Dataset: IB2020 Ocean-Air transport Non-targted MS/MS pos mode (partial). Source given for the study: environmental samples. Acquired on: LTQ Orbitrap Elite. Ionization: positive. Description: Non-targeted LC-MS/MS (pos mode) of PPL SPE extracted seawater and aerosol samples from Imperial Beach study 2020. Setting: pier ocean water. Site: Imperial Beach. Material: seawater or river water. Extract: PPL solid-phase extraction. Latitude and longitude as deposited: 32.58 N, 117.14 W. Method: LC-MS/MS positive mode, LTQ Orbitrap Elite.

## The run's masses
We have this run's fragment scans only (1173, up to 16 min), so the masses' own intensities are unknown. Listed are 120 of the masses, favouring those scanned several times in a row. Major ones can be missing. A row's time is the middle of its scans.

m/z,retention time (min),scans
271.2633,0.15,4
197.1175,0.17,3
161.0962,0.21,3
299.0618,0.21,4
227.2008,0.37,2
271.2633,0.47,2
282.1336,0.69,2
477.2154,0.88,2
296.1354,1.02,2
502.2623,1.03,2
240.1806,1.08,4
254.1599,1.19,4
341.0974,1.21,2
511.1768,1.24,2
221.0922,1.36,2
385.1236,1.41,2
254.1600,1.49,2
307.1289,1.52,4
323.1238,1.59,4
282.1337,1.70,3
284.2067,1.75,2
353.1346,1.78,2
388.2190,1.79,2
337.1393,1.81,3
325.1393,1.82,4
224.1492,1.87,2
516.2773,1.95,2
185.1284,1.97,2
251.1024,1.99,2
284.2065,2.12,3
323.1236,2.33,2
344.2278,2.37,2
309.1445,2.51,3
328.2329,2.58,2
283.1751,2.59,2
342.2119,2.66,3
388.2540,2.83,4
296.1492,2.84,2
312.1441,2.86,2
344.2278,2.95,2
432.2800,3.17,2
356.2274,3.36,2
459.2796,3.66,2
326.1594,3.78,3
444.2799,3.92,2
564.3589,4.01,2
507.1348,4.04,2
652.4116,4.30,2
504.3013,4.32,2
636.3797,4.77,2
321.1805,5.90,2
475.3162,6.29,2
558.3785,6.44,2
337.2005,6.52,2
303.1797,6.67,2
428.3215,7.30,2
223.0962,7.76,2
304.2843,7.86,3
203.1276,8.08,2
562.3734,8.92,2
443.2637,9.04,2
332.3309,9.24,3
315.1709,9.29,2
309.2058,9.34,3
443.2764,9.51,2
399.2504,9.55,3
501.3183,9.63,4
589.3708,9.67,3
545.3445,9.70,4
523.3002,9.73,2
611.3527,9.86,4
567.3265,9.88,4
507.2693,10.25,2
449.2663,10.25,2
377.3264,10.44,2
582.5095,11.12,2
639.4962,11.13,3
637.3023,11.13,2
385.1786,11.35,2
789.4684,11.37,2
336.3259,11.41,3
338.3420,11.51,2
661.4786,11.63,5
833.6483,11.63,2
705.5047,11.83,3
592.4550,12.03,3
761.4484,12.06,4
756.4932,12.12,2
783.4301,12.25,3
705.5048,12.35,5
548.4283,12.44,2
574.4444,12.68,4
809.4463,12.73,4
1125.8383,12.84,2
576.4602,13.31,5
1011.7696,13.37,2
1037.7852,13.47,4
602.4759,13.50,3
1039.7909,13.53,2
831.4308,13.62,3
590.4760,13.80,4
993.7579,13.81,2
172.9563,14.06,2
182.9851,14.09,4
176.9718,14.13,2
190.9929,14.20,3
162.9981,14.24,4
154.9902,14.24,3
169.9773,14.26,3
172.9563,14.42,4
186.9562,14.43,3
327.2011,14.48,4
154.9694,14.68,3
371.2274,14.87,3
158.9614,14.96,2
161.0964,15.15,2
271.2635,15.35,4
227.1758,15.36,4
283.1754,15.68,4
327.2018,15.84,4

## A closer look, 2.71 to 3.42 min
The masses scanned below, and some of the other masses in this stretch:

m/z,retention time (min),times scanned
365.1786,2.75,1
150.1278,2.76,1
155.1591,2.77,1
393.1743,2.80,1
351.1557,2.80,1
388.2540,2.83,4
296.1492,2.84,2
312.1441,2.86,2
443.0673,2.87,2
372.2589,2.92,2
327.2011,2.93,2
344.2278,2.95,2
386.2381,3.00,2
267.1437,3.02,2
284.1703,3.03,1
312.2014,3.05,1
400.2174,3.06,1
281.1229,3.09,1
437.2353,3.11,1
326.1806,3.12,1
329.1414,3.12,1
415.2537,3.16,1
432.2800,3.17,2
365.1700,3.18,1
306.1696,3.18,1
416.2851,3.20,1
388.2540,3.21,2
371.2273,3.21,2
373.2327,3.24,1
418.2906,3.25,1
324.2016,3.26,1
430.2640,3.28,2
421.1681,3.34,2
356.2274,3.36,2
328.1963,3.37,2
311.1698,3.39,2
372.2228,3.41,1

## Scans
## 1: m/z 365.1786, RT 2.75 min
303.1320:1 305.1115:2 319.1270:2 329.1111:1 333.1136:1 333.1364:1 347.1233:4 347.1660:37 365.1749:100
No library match. Formula candidates: C20H29O4S+ 0.15. Precursor loses H2O to 347.1660.

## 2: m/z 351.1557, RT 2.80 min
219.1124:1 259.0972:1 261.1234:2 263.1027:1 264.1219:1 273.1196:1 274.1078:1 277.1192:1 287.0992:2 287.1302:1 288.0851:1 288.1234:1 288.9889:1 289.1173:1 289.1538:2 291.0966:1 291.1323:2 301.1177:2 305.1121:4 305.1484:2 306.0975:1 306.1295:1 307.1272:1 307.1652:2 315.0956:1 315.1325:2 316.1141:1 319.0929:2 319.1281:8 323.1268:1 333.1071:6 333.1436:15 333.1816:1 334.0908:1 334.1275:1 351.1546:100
Ion formula probably C17H23N2O6+.
Assigned peaks:
351.1546 = C17H23N2O6+ (precursor)
334.1275 = C17H20NO6+ (loss of NH3)
333.1436 = C17H21N2O5+ (loss of H2O)
319.1281 = C16H19N2O5+ (loss of CH4O)
315.1325 = C17H19N2O4+ (loss of 2 H2O)
307.1272 = C15H19N2O5+ (loss of C2H4O)
305.1484 = C16H21N2O4+ (loss of CH2O2)
305.1121 = C15H17N2O5+ (loss of C2H6O)
301.1177 = C16H17N2O4+
291.1323 = C15H19N2O4+ (loss of C2H4O2)
291.0966 = C14H15N2O5+ (loss of C3H8O)
289.1538 = C16H21N2O3+ (loss of CH2O3)
289.1173 = C15H17N2O4+ (loss of C2H6O2)
288.0851 = C15H14NO5+
264.1219 = C14H18NO4+ (loss of C3H5NO2)
219.1124 = C12H15N2O2+

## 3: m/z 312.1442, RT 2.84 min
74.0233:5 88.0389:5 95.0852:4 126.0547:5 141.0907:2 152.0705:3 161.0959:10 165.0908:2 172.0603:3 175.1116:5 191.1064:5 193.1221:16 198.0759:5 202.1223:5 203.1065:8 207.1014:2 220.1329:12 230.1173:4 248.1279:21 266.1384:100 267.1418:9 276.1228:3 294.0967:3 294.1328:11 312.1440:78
Level 2: 3-Pyrrolidineacetic acid, 2-carboxy-4-[(1Z,3E,5R)-5-carboxy-1-methyl-1,3-hexadien-1-yl]-, (2S,3S,4S)- | C15H21NO6 | [M+H]+ | CC(=CC=CC(C)C(=O)O)C1CNC(C(=O)O)C1CC(=O)O.
Assigned peaks:
312.1440 = C15H22NO6+ (precursor)
294.1328 = C15H20NO5+ (loss of H2O)
266.1384 = C14H20NO4+ (loss of CH2O2)
248.1279 = C14H18NO3+ (loss of CH2O2 + H2O)
230.1173 = C14H16NO2+
220.1329 = C13H18NO2+ (loss of C2H4O4)
203.1065 = C13H15O2+
202.1223 = C13H16NO+
198.0759 = C9H12NO4+
193.1221 = C12H17O2+
191.1064 = C12H15O2+
175.1116 = C12H15O+
172.0603 = C7H10NO4+ from *C1CNC(C(=O)O)C1CC(=O)O
161.0959 = C11H13O+
152.0705 = C8H10NO2+
141.0907 = C8H13O2+ from *C(C)=CC=CC(C)C(=O)O
126.0547 = C6H8NO2+
95.0852 = C7H11+
88.0389 = C3H6NO2+
74.0233 = C2H4NO2+

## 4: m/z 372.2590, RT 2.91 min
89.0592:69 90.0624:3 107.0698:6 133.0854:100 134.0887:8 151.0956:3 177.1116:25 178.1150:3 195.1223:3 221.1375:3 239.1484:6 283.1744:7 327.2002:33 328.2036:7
C16H38NO8+; most likely C16H34O8 as [M+NH4]+. No structure assigned. Likely class: Organooxygen compounds.
Assigned peaks:
327.2002 = C14H31O8+ (loss of C2H7N)
283.1744 = C12H27O7+ (loss of C4H11NO)
239.1484 = C10H23O6+
177.1116 = C8H17O4+
133.0854 = C6H13O3+
107.0698 = C4H11O3+
89.0592 = C4H9O2+

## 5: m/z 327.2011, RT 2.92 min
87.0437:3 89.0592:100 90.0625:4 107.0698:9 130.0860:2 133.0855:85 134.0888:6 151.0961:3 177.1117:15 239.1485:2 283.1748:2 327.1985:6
Composition C14H31O8+; not identified further.
Assigned peaks:
327.1985 = C14H31O8+ (precursor)
177.1117 = C8H17O4+
133.0855 = C6H13O3+
107.0698 = C4H11O3+
89.0592 = C4H9O2+

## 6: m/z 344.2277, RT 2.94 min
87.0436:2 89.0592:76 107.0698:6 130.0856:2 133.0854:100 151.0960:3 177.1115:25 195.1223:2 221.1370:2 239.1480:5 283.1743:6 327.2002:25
[M+NH4]+ of C14H30O8: heptaethylene glycol, OCCOCCOCCOCCOCCOCCOCCO.
Ranked candidates for C14H30O8 [M+NH4]+:
96% heptaethylene glycol, OCCOCCOCCOCCOCCOCCOCCO
4% not listed
Assigned peaks:
327.2002 = C14H31O8+ (loss of NH3)
283.1743 = C12H27O7+ from *OCCOCCOCCOCCOCCOCCO
239.1480 = C10H23O6+ from *OCCOCCOCCOCCOCCO
177.1115 = C8H17O4+ from *CCOCCOCCOCCO
133.0854 = C6H13O3+ from *CCOCCOCCO
107.0698 = C4H11O3+ from *OCCOCCO
89.0592 = C4H9O2+ from *CCOCCO

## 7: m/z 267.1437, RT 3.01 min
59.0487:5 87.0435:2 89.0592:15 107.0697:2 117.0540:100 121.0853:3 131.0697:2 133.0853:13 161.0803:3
Composition C11H23O7+; not identified further. Likely class: Carboxylic acids and derivatives.
Assigned peaks:
133.0853 = C6H13O3+
117.0540 = C5H9O3+
89.0592 = C4H9O2+
59.0487 = C3H7O+

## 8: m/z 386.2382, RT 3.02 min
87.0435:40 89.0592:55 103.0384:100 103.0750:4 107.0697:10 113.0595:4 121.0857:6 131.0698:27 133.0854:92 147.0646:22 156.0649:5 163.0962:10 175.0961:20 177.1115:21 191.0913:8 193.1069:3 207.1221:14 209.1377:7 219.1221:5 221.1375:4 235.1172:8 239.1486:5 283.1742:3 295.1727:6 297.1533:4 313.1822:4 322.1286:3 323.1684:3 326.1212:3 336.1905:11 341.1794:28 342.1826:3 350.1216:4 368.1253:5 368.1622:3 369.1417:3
C16H36NO9+; most likely C16H32O9 as [M+NH4]+. No structure assigned.
Ranked candidates for C16H32O9 [M+NH4]+:
14% CCOC(=O)COCCOCCOCCOCCOCCOCCO
86% not listed
Assigned peaks:
341.1794 = C14H29O9+ (loss of C2H7N)
239.1486 = C10H23O6+
221.1375 = C10H21O5+
209.1377 = C9H21O5+
207.1221 = C9H19O5+
191.0913 = C8H15O5+
177.1115 = C8H17O4+
175.0961 = C8H15O4+
163.0962 = C7H15O4+
156.0649 = C7H10NO3+
147.0646 = C6H11O4+
133.0854 = C6H13O3+
131.0698 = C6H11O3+
121.0857 = C5H13O3+
113.0595 = C6H9O2+
107.0697 = C4H11O3+
103.0750 = C5H11O2+
103.0384 = C4H7O3+
89.0592 = C4H9O2+
87.0435 = C4H7O2+

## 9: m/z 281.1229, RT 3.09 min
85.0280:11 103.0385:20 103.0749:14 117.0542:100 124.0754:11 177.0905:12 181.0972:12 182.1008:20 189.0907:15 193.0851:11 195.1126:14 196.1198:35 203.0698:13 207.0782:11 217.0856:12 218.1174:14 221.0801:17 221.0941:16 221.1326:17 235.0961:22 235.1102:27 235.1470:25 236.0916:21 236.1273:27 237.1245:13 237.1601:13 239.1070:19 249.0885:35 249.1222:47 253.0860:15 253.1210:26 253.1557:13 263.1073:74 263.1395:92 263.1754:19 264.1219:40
Composition C11H21O8+; not identified further. A better scan would help confirm this.

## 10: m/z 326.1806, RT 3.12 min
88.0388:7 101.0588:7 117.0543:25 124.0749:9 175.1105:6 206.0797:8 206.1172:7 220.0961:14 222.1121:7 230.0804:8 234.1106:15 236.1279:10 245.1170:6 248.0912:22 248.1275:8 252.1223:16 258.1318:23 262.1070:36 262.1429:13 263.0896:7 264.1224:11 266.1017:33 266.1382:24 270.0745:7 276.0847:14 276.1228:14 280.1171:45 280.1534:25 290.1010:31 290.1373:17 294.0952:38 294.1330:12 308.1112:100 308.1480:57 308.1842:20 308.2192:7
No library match. No formula scored well. By mass alone: 124.0749 C7H10NO+, 117.0543 C5H9O3+, 101.0588 C5H9O2+, 88.0388 C3H6NO2+.

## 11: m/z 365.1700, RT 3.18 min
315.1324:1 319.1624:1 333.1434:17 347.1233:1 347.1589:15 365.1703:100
C18H25N2O6+; most likely C18H24N2O6 as [M+H]+. No structure assigned.
Assigned peaks:
365.1703 = C18H25N2O6+ (precursor)
347.1589 = C18H23N2O5+ (loss of H2O)
333.1434 = C17H21N2O5+ (loss of CH4O)
315.1324 = C17H19N2O4+

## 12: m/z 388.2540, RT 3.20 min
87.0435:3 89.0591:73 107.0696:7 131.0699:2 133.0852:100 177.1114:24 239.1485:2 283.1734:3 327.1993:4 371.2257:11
[M+NH4]+ of C16H34O9: Octaethylene glycol, OCCOCCOCCOCCOCCOCCOCCOCCO. Likely class: Organooxygen compounds.
Ranked candidates for C16H34O9 [M+NH4]+:
90% Octaethylene glycol, OCCOCCOCCOCCOCCOCCOCCOCCO
10% not listed
Assigned peaks:
371.2257 = C16H35O9+ (loss of NH3)
177.1114 = C8H17O4+ from *CCOCCOCCOCCO
133.0852 = C6H13O3+ from *CCOCCOCCO
107.0696 = C4H11O3+ from *OCCOCCO
89.0591 = C4H9O2+ from *CCOCCO

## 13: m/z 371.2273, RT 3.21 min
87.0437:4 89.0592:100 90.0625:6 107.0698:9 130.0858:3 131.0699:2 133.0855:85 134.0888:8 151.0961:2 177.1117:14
Elutes with scan 12, and the two masses fit one molecule, C16H34O9, as [M+NH4]+ there and [M+H]+ here. That would make the ion C16H35O9+.
Assigned peaks:
177.1117 = C8H17O4+
133.0855 = C6H13O3+
107.0698 = C4H11O3+
89.0592 = C4H9O2+
87.0437 = C4H7O2+

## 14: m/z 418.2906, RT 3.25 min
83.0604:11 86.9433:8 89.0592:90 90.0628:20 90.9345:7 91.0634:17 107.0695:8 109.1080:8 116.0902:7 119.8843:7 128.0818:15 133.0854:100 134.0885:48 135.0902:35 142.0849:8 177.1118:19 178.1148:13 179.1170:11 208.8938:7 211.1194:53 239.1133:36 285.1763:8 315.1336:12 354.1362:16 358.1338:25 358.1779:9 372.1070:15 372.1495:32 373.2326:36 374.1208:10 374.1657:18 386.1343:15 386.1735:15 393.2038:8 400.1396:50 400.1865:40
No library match. No formula scored well. Precursor loses C2H7N to 373.2326. By mass alone: 133.0854 C6H13O3+, 128.0818 C5H10N3O+, 107.0695 C4H11O3+, 89.0592 C4H9O2+, 83.0604 C4H7N2+. Often a marker: 133.0854 (polyethylene glycol unit), 89.0592 (polyethylene glycol unit); isomers are possible.

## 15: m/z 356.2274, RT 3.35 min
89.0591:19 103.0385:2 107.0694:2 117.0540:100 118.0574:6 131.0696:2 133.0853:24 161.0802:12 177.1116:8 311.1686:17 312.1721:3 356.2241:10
C15H34NO8+; most likely C15H30O8 as [M+NH4]+. No structure assigned.
Assigned peaks:
356.2241 = C15H34NO8+ (precursor)
311.1686 = C13H27O8+ (loss of C2H7N)
177.1116 = C8H17O4+
161.0802 = C7H13O4+
133.0853 = C6H13O3+
117.0540 = C5H9O3+
89.0591 = C4H9O2+

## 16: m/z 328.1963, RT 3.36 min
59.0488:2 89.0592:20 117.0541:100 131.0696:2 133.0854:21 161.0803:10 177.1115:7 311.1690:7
[M+NH4]+ of C13H26O8, probably COC(=O)COCCOCCOCCOCCOCCO.
Ranked candidates for C13H26O8 [M+NH4]+:
73% COC(=O)COCCOCCOCCOCCOCCO
27% not listed
Assigned peaks:
311.1690 = C13H27O8+ (loss of NH3)
177.1115 = C8H17O4+ from *CCOCCOCCOCCO
161.0803 = C7H13O4+
133.0854 = C6H13O3+ from *CCOCCOCCO
117.0541 = C5H9O3+
89.0592 = C4H9O2+ from *CCOCCO

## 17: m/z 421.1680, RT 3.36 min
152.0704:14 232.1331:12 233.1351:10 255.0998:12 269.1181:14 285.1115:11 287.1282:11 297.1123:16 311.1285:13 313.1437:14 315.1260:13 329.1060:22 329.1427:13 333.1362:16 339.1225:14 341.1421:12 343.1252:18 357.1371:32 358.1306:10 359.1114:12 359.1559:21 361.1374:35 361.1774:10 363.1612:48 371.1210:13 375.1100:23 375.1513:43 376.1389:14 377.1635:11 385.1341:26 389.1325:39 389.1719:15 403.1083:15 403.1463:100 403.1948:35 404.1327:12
Probably not a sample metabolite as such: iron adduct ion, FeC16H35N3O4S+.

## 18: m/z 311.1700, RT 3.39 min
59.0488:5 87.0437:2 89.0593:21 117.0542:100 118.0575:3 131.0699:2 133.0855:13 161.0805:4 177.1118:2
Comes out with scan 16, and together they fit one molecule, C13H26O8, as [M+NH4]+ there and [M+H]+ here. So this ion is probably C13H27O8+.
Assigned peaks:
161.0805 = C7H13O4+
133.0855 = C6H13O3+
117.0542 = C5H9O3+
89.0593 = C4H9O2+
59.0488 = C3H7O+

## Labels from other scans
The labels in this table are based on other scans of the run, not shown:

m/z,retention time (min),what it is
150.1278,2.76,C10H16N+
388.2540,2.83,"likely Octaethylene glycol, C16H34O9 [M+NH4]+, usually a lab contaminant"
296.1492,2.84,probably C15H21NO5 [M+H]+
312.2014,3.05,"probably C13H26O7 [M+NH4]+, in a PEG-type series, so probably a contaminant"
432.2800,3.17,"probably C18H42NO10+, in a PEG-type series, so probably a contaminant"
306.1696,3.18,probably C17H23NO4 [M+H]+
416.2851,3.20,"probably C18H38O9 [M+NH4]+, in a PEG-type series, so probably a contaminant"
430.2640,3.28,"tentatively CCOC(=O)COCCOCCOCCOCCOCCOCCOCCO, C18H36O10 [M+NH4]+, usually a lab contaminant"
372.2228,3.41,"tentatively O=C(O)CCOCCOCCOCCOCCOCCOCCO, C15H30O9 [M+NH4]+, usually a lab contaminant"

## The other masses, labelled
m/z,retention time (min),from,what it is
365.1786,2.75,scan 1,unlabelled
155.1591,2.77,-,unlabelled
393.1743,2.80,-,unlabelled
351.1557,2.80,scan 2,tentatively C17H23N2O6+
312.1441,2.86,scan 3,"putatively 3-Pyrrolidineacetic acid, 2-carboxy-4-[(1Z,3E,5R)-5-carboxy-1-methyl-1,3-hexadien-1-yl]-, (2S,3S,4S)-, C15H21NO6 [M+H]+"
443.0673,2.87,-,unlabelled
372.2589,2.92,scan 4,"probably C16H34O8 [M+NH4]+, in a PEG-type series, so probably a contaminant"
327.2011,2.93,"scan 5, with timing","probably [M+H]+ of the molecule that gives 344.2278 (heptaethylene glycol), usually a lab contaminant"
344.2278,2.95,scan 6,"heptaethylene glycol, C14H30O8 [M+NH4]+, usually a lab contaminant"
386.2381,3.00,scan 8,"probably C16H32O9 [M+NH4]+, in a PEG-type series, so probably a contaminant"
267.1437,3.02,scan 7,"C11H23O7+, in a PEG-type series, so probably a contaminant"
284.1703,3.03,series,"likely an ethoxylated polymer, one of a series with steps of C2H4O"
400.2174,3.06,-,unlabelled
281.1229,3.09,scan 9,probably C11H21O8+
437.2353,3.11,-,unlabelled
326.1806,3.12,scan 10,unlabelled
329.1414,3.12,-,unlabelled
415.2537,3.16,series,"likely an ethoxylated polymer, one of a series with steps of C2H4O"
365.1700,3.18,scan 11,probably C18H24N2O6 [M+H]+
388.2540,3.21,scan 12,"Octaethylene glycol, C16H34O9 [M+NH4]+, usually a lab contaminant"
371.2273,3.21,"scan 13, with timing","probably [M+H]+ of the molecule that gives 388.2540 (Octaethylene glycol), usually a lab contaminant"
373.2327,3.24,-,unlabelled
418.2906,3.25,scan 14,unlabelled
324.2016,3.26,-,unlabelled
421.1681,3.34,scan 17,probably an iron adduct ion
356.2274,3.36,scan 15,"probably C15H30O8 [M+NH4]+, in a PEG-type series, so probably a contaminant"
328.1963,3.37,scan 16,"likely COC(=O)COCCOCCOCCOCCOCCO, C13H26O8 [M+NH4]+, usually a lab contaminant"
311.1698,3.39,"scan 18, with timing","probably [M+H]+ of the molecule that gives 328.1963 (likely COC(=O)COCCOCCOCCOCCOCCO), usually a lab contaminant"

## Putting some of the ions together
- At 2.95 min, 2 masses probably come from one molecule, heptaethylene glycol (C14H30O8), usually a lab contaminant: 344.2278 [M+NH4]+ and 327.2011 [M+H]+.
- At 3.21 min, 2 masses probably come from one molecule, Octaethylene glycol (C16H34O9), usually a lab contaminant: 388.2540 [M+NH4]+ and 371.2273 [M+H]+.
- At 3.37 min, 2 masses probably come from one molecule, likely COC(=O)COCCOCCOCCOCCOCCO (C13H26O8), usually a lab contaminant: 328.1963 [M+NH4]+ and 311.1698 [M+H]+.